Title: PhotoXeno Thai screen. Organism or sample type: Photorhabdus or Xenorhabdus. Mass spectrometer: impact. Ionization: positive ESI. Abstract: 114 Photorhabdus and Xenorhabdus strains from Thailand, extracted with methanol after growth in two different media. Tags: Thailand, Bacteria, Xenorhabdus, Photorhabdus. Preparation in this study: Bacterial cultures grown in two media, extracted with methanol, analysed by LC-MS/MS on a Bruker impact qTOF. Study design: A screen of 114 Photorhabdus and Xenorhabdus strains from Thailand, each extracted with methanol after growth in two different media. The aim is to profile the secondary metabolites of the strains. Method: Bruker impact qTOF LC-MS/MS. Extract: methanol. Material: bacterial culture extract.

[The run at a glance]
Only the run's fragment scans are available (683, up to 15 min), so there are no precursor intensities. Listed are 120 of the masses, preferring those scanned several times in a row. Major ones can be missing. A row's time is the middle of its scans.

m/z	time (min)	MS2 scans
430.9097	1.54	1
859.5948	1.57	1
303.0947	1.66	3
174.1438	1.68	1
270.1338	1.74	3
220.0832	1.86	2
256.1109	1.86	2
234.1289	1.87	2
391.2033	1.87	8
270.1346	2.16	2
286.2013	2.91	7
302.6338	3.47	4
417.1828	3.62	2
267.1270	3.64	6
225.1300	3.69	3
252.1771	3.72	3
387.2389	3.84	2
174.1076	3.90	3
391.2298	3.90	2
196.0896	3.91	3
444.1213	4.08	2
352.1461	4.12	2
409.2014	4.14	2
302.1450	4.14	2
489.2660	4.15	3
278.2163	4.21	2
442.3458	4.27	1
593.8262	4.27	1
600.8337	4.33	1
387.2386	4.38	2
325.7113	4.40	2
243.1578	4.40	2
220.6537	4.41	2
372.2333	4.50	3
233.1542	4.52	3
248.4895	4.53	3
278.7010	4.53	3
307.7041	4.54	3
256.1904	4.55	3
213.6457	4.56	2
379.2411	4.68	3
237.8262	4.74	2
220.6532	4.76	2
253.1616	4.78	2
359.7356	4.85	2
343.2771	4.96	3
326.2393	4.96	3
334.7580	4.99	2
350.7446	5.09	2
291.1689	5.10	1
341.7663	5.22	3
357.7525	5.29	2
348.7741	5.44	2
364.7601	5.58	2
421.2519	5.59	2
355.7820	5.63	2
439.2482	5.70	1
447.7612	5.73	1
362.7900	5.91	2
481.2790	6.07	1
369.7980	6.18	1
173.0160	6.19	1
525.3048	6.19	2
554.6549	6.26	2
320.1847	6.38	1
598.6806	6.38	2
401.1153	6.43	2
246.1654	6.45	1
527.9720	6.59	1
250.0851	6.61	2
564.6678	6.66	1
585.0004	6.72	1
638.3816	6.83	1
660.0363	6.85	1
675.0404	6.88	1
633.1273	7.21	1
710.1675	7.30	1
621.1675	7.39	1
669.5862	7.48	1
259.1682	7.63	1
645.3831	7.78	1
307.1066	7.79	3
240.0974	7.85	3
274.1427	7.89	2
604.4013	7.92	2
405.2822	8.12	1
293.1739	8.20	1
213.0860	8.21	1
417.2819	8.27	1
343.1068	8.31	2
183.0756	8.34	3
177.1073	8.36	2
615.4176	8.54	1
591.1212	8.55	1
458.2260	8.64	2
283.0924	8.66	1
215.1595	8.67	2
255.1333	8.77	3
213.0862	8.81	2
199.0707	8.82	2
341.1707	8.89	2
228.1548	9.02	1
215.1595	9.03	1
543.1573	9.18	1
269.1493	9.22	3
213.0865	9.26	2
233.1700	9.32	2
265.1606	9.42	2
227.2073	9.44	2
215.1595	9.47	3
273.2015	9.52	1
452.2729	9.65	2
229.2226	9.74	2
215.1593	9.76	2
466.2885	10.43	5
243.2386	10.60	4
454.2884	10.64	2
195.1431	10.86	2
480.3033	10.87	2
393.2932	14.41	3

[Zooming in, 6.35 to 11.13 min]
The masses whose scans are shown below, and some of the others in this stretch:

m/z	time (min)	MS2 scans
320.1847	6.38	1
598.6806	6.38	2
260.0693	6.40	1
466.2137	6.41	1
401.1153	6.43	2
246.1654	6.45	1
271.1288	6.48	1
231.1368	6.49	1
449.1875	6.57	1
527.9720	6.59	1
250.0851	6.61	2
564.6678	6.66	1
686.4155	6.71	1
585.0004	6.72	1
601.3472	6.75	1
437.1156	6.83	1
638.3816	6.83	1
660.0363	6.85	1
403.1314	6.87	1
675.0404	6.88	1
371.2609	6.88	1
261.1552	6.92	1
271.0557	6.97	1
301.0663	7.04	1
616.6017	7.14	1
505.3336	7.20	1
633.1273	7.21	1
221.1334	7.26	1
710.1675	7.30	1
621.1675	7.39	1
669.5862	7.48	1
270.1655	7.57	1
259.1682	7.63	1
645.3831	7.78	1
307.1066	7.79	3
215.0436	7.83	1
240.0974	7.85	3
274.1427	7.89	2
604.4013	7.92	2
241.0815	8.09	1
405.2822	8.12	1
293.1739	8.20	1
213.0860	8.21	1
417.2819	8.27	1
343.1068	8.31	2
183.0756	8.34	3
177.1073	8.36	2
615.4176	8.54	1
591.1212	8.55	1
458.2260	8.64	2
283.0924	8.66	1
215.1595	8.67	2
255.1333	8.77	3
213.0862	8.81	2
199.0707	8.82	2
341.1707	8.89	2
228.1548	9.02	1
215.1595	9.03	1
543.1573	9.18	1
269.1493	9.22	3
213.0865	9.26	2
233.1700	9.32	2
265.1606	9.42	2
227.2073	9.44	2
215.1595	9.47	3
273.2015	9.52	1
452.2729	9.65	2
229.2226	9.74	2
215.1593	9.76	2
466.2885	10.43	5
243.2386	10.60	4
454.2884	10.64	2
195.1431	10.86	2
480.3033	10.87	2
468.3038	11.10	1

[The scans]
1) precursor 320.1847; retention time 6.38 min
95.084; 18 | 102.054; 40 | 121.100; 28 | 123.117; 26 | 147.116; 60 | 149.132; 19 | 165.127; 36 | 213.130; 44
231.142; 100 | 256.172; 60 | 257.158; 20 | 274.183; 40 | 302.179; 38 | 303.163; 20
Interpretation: Likely formula C15H29NO4S ([M+H]+, ion C15H30NO4S+).
Chance of each structure for C15H29NO4S [M+H]+: NC(CCSCCCCCCCCCCC(=O)O)C(=O)O (in silico), p=0.11; NC(CSCCCCCCCCCCCC(=O)O)C(=O)O (in silico), p=0.04; other, p=0.85
Annotated peaks: 95.084 = C7H11+; 102.054 = C4H8NO2+; 121.100 = C9H13+; 123.117 = C9H15+; 147.116 = C11H15+; 149.132 = C11H17+; 165.127 = C11H17O+; 213.130 = C12H21OS+; 231.142 = C12H23O2S+ loss of C3H7NO2; 256.172 = C14H26NOS+ loss of CH2O2 + H2O; 257.158 = C14H25O2S+ loss of CH5NO2; 274.183 = C14H28NO2S+ loss of CH2O2; 302.179 = C15H28NO3S+ loss of H2O; 303.163 = C15H27O4S+ loss of NH3

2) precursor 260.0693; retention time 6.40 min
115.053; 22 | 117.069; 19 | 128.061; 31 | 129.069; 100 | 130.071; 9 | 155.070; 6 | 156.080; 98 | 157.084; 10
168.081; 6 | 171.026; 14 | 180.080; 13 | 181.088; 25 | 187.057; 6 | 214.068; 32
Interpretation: Tentative formulas, best first: C14H14NO2S+, score 0.12. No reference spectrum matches.

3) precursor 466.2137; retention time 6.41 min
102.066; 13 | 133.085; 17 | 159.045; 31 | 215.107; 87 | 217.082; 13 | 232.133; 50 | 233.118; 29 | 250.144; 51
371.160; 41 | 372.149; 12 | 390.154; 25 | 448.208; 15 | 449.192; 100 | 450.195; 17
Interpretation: Tentatively CC(=O)NC1CC(=O)OC1C(O)C(=O)NC(CC(C)C)C1Cc2cccc(O)c2C(=O)O1 or a related isomer (C22H28N2O8, [M+NH4]+).
Chance of each structure: CC(=O)NC1CC(=O)OC1C(O)C(=O)NC(CC(C)C)C1Cc2cccc(O)c2C(=O)O1 as [M+NH4]+, p=0.38; CC(=O)NC(CC(N)=O)C(O)C(O)C(=O)NC(CC(C)C)C1Cc2cccc(O)c2C(=O)O1 as [M+H]+, p=0.14; other, p=0.48
Annotated peaks: 102.066 = C3H8N3O+; 133.085 = C6H13O3+; 159.045 = C10H7O2+; 215.107 = C14H15O2+; 217.082 = C8H13N2O5+; 232.133 = C14H18NO2+; 233.118 = C14H17O3+; 250.144 = C14H20NO3+; 371.160 = C20H23N2O5+; 390.154 = C20H24NO7+ loss of C2H8N2O; 448.208 = C22H30N3O7+ loss of H2O; 449.192 = C22H29N2O8+ loss of NH3

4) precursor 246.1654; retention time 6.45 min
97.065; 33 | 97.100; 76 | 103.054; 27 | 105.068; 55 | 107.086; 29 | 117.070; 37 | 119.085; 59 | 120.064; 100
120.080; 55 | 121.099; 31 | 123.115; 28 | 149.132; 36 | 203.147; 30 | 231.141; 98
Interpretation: Small ions: 97.100 C7H13+. Formula: undetermined. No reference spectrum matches.

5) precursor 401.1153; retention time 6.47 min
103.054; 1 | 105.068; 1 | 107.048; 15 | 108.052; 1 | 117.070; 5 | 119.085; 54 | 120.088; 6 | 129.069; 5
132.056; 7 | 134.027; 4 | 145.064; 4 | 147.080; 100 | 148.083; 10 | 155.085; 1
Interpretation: Tentative formulas, best first: C20H21N2O5S+, score 0.26; C16H21N2O10+, score 0.09. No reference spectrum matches.

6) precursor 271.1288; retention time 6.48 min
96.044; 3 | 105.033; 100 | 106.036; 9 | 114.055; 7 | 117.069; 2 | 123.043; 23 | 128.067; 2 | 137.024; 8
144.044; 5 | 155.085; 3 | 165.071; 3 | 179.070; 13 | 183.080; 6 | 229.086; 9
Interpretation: Ion formula probably C15H20NaO3+.
Annotated peaks: 105.033 = C7H5O+; 123.043 = C7H7O2+; 137.024 = C7H5O3+; 179.070 = C10H11O3+ loss of C5H9Na; 183.080 = C13H11O+

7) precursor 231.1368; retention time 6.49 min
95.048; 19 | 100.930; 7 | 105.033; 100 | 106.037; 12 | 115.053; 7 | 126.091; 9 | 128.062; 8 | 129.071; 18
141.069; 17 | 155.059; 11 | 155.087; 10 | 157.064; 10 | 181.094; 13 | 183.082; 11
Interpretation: Likely formula C15H18O2 ([M+H]+, ion C15H19O2+).
Annotated peaks: 95.048 = C6H7O+; 105.033 = C7H5O+; 115.053 = C9H7+; 129.071 = C10H9+; 141.069 = C11H9+ loss of C4H10O2; 157.064 = C11H9O+ loss of C4H10O; 183.082 = C13H11O+

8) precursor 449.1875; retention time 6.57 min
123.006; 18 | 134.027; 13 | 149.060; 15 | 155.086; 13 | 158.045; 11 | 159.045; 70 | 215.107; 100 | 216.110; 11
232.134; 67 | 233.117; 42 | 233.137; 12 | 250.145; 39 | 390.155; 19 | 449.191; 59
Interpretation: Tentatively CC(=O)NC1CC(=O)OC1C(O)C(=O)NC(CC(C)C)C1Cc2cccc(O)c2C(=O)O1 or a related isomer (C22H28N2O8, [M+H]+).
Chance of each structure for C22H28N2O8 [M+H]+: CC(=O)NC1CC(=O)OC1C(O)C(=O)NC(CC(C)C)C1Cc2cccc(O)c2C(=O)O1, p=0.42; other, p=0.58
Annotated peaks: 149.060 = C9H9O2+; 155.086 = C12H11+; 158.045 = C6H8NO4+; 159.045 = C10H7O2+; 215.107 = C14H15O2+; 232.134 = C14H18NO2+; 233.117 = C14H17O3+; 390.155 = C20H24NO7+ loss of C2H5NO; 449.191 = precursor

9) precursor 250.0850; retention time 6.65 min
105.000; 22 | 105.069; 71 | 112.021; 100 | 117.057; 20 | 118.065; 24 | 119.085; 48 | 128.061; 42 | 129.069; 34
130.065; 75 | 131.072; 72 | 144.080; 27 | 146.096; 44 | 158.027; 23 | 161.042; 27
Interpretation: Ion formula probably C13H16NO2S+. This scan alone may not settle the call.
Annotated peaks: 105.000 = C3H5O2S+; 105.069 = C8H9+; 112.021 = C5H6NS+; 118.065 = C8H8N+; 119.085 = C9H11+; 129.069 = C10H9+; 130.065 = C9H8N+; 144.080 = C10H10N+; 146.096 = C10H12N+; 158.027 = C6H8NO2S+ loss of C7H8; 161.042 = C10H9S+ loss of C3H7NO2

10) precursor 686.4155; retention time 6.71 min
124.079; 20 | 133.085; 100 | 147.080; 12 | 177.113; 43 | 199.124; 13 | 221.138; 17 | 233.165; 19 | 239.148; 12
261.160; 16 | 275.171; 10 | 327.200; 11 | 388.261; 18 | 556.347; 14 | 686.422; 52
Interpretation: Formula: undetermined. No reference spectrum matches.

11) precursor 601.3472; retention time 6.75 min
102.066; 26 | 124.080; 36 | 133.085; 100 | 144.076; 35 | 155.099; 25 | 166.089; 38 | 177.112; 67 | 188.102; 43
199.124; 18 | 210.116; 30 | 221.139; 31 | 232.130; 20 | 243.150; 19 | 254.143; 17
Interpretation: Tentative formulas, best first: C31H54O9P+, score 0.29. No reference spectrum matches.

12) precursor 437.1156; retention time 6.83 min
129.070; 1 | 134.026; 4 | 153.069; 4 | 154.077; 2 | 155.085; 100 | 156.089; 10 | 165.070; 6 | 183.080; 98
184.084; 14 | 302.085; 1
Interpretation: Tentative formulas, best first: C19H21N2O10+, score 0.24. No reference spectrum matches.

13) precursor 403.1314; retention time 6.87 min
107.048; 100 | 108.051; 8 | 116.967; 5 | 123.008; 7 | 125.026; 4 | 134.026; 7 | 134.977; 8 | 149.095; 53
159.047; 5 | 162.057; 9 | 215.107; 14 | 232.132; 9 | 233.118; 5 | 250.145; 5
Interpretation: Tentative formulas, best first: C20H23N2O5S+, score 0.09. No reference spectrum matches.

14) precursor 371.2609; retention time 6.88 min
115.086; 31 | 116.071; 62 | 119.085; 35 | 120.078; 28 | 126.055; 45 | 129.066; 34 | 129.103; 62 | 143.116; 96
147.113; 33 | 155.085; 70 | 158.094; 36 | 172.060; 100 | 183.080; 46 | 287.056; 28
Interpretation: Small ions: 129.103 C6H13N2O+, 116.071 C5H10NO2+, 115.086 C5H11N2O+. Formula: undetermined. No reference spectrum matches.

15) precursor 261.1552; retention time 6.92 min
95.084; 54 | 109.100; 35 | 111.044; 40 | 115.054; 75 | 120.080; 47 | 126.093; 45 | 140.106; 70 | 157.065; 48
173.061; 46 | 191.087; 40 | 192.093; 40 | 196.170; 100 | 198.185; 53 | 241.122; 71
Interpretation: Formula: undetermined. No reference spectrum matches.

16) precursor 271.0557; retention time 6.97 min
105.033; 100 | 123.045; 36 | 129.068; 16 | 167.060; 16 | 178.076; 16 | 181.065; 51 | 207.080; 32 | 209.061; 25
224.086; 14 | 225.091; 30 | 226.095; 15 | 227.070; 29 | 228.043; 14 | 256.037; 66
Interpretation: Ion formula probably C15H11O5+.
Annotated peaks: 105.033 = C7H5O+; 123.045 = C7H7O2+; 181.065 = C13H9O+ loss of C2H2O4; 227.070 = C14H11O3+ loss of CO2

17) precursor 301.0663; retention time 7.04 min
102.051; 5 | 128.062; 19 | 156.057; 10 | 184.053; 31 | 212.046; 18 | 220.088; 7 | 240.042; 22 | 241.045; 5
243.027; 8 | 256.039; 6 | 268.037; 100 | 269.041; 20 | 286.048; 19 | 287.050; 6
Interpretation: Ion formula probably C16H13O6+. This scan alone may not settle the call.
Annotated peaks: 243.027 = C13H7O5+ loss of C3H6O

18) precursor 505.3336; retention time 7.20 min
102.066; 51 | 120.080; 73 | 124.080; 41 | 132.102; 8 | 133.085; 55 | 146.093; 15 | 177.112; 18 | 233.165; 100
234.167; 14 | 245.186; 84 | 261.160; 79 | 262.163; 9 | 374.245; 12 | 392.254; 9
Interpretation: Tentatively CC(C)CC(N)C(=O)NC(CC(C)C)C(=O)NC(Cc1ccccc1)C(=O)NC(CC(C)C)C(=O)O or a related isomer (C27H44N4O5, [M+H]+).
Annotated peaks: 102.066 = C3H8N3O+; 120.080 = C8H10N+; 132.102 = C6H14NO2+; 233.165 = C14H21N2O+

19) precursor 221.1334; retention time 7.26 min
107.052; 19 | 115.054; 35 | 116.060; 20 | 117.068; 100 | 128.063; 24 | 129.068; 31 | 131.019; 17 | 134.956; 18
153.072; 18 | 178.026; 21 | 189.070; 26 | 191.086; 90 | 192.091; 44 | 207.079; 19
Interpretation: Mass differences fit C5H8 to 153.072. Tentative formulas, best first: C17H17+, score 0.61. If C17H17+: peaks explained: 191.086 C15H11+, 129.068 C10H9+, 117.068 C9H9+, 115.054 C9H7+. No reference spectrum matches.

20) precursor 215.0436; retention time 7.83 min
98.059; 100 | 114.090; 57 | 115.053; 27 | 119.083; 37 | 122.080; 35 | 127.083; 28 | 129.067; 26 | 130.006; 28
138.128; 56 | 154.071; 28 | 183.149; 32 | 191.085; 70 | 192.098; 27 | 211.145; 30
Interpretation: Formula: undetermined. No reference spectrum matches.

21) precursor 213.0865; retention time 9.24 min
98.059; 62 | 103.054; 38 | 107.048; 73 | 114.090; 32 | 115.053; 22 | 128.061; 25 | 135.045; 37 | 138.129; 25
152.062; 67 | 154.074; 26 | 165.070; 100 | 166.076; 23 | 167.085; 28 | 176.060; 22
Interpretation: Composition C14H13O2+; not identified further.
Annotated peaks: 103.054 = C8H7+; 107.048 = C7H7O+; 115.053 = C9H7+ loss of C5H6O2; 135.045 = C8H7O2+ loss of C6H6; 165.070 = C13H9+ loss of CH4O2; 167.085 = C13H11+ loss of CH2O2

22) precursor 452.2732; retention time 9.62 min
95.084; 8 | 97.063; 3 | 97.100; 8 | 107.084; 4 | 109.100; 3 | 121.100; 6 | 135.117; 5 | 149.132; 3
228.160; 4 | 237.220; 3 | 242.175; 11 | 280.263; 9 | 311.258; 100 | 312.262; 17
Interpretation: [M+H]+ of LPE 16:1, C21H42NO7P (rule-based lipid annotation). The chain is known only by its carbons and double bonds.
Annotated peaks: 95.084 = C7H11+; 97.100 = C7H13+; 121.100 = C9H13+; 135.117 = C10H15+; 228.160 = C12H22NO3+; 242.175 = C13H24NO3+; 280.263 = C18H34NO+; 311.258 = C19H35O3+

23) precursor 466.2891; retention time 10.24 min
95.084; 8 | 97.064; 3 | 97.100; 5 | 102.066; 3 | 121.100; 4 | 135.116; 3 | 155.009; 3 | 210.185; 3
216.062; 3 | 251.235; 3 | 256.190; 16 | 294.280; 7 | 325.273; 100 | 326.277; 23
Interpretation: Lipid: LPE 17:1 (C22H44NO7P, [M+H]+).
Annotated peaks: 95.084 = C7H11+; 97.100 = C7H13+; 256.190 = C14H26NO3+; 294.280 = C19H36NO+; 325.273 = C20H37O3+

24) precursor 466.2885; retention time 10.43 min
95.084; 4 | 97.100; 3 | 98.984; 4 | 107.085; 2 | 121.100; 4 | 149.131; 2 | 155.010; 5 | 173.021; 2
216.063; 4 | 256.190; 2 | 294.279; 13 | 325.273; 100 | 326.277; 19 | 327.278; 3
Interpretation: Lipid: LPE 17:1 (C22H44NO7P, [M+H]+).
Annotated peaks: 294.279 = C19H36NO+; 325.273 = C20H37O3+

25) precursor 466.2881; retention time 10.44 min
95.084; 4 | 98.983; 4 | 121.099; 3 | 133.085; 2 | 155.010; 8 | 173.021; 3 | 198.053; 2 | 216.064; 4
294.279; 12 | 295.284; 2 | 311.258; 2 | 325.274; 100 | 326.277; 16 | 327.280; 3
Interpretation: LPE 17:1, C22H44NO7P, [M+H]+; lysophosphatidylethanolamine by its class-specific fragments.
Annotated peaks: 95.084 = C7H11+; 98.983 = H4O4P+; 294.279 = C19H36NO+; 325.274 = C20H37O3+

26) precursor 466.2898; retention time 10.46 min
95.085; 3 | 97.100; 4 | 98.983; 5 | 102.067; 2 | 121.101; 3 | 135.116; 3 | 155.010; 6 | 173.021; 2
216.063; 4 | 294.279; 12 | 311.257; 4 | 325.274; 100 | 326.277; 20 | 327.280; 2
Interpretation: [M+H]+ of LPE 17:1, C22H44NO7P (rule-based lipid annotation).
Annotated peaks: 98.983 = H4O4P+; 294.279 = C19H36NO+; 325.274 = C20H37O3+

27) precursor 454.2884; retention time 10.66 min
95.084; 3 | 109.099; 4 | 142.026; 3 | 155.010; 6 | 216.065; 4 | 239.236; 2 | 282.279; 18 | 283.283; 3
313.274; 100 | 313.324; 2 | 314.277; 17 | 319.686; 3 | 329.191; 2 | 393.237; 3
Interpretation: lysophosphatidylethanolamine; LPE 16:0; C21H44NO7P; [M+H]+.
Annotated peaks: 282.279 = C18H36NO+; 313.274 = C19H37O3+

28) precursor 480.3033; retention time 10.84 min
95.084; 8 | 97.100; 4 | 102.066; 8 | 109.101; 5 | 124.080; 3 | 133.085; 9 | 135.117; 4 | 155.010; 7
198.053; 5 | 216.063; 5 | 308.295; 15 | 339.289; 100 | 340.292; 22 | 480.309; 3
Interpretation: LPE 18:1, C23H46NO7P, [M+H]+; lysophosphatidylethanolamine by its class-specific fragments.
Annotated peaks: 95.084 = C7H11+; 97.100 = C7H13+; 109.101 = C8H13+; 133.085 = C6H13O3+; 308.295 = C20H38NO+; 339.289 = C21H39O3+; 480.309 = precursor

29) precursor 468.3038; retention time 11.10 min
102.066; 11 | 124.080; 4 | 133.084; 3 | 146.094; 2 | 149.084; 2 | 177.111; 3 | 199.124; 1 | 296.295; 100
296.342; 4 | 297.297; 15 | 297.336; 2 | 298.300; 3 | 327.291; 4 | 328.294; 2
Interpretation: Ion formula probably C22H47NO7P+.
Annotated peaks: 296.295 = C19H38NO+; 327.291 = C20H39O3+

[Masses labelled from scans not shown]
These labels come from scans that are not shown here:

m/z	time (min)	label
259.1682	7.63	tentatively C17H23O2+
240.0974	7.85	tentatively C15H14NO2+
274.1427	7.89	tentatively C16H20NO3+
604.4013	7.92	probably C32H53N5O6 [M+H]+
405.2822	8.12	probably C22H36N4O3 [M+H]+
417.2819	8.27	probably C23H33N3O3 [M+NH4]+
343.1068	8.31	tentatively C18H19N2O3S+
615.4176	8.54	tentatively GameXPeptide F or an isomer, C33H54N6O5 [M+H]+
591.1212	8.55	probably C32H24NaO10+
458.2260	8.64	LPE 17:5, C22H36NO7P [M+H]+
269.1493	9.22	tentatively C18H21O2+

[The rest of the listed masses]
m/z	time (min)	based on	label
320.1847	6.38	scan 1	probably C15H29NO4S [M+H]+
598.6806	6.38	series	probably an ethoxylated polymer, one of a series 44.026 Da apart in neutral mass
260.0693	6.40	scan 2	unknown
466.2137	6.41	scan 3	tentatively CC(=O)NC1CC(=O)OC1C(O)C(=O)NC(CC(C)C)C1Cc2cccc(O)c2C(=O)O1 or an isomer, C22H28N2O8 [M+NH4]+
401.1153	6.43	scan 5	unknown
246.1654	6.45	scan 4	unknown
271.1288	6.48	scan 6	tentatively C15H20NaO3+
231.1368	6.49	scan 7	probably C15H18O2 [M+H]+
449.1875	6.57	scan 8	tentatively CC(=O)NC1CC(=O)OC1C(O)C(=O)NC(CC(C)C)C1Cc2cccc(O)c2C(=O)O1 or an isomer, C22H28N2O8 [M+H]+
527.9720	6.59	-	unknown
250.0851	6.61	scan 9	tentatively C13H16NO2S+
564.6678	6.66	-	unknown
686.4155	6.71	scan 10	unknown
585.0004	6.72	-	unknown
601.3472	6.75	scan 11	unknown
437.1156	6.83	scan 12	unknown
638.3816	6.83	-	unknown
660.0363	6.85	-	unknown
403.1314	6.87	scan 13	unknown
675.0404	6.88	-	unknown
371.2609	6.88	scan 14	unknown
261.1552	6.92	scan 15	unknown
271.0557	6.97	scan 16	tentatively C15H11O5+
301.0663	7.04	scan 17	tentatively C16H13O6+
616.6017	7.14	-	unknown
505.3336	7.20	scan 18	tentatively CC(C)CC(N)C(=O)NC(CC(C)C)C(=O)NC(Cc1ccccc1)C(=O)NC(CC(C)C)C(=O)O or an isomer, C27H44N4O5 [M+H]+
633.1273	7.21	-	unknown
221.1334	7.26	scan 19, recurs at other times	unknown (perhaps background, or a peak's tail)
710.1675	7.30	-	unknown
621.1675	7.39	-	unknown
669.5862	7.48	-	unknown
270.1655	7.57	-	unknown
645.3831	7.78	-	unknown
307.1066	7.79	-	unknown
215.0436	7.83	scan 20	unknown
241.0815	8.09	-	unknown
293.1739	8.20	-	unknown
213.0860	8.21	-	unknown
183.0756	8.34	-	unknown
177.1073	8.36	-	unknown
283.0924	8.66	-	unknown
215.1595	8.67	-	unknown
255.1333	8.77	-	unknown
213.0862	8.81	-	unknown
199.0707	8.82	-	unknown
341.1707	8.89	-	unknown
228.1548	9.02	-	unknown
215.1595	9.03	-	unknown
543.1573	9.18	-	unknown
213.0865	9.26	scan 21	C14H13O2+
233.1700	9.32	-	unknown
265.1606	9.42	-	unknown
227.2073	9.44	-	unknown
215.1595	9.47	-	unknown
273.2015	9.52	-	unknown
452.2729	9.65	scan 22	LPE 16:1, C21H42NO7P [M+H]+
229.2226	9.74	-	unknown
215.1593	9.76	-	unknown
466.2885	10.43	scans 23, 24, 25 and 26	LPE 17:1, C22H44NO7P [M+H]+
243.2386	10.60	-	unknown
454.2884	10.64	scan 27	LPE 16:0, C21H44NO7P [M+H]+
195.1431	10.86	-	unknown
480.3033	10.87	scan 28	LPE 18:1, C23H46NO7P [M+H]+
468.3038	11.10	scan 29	tentatively C22H47NO7P+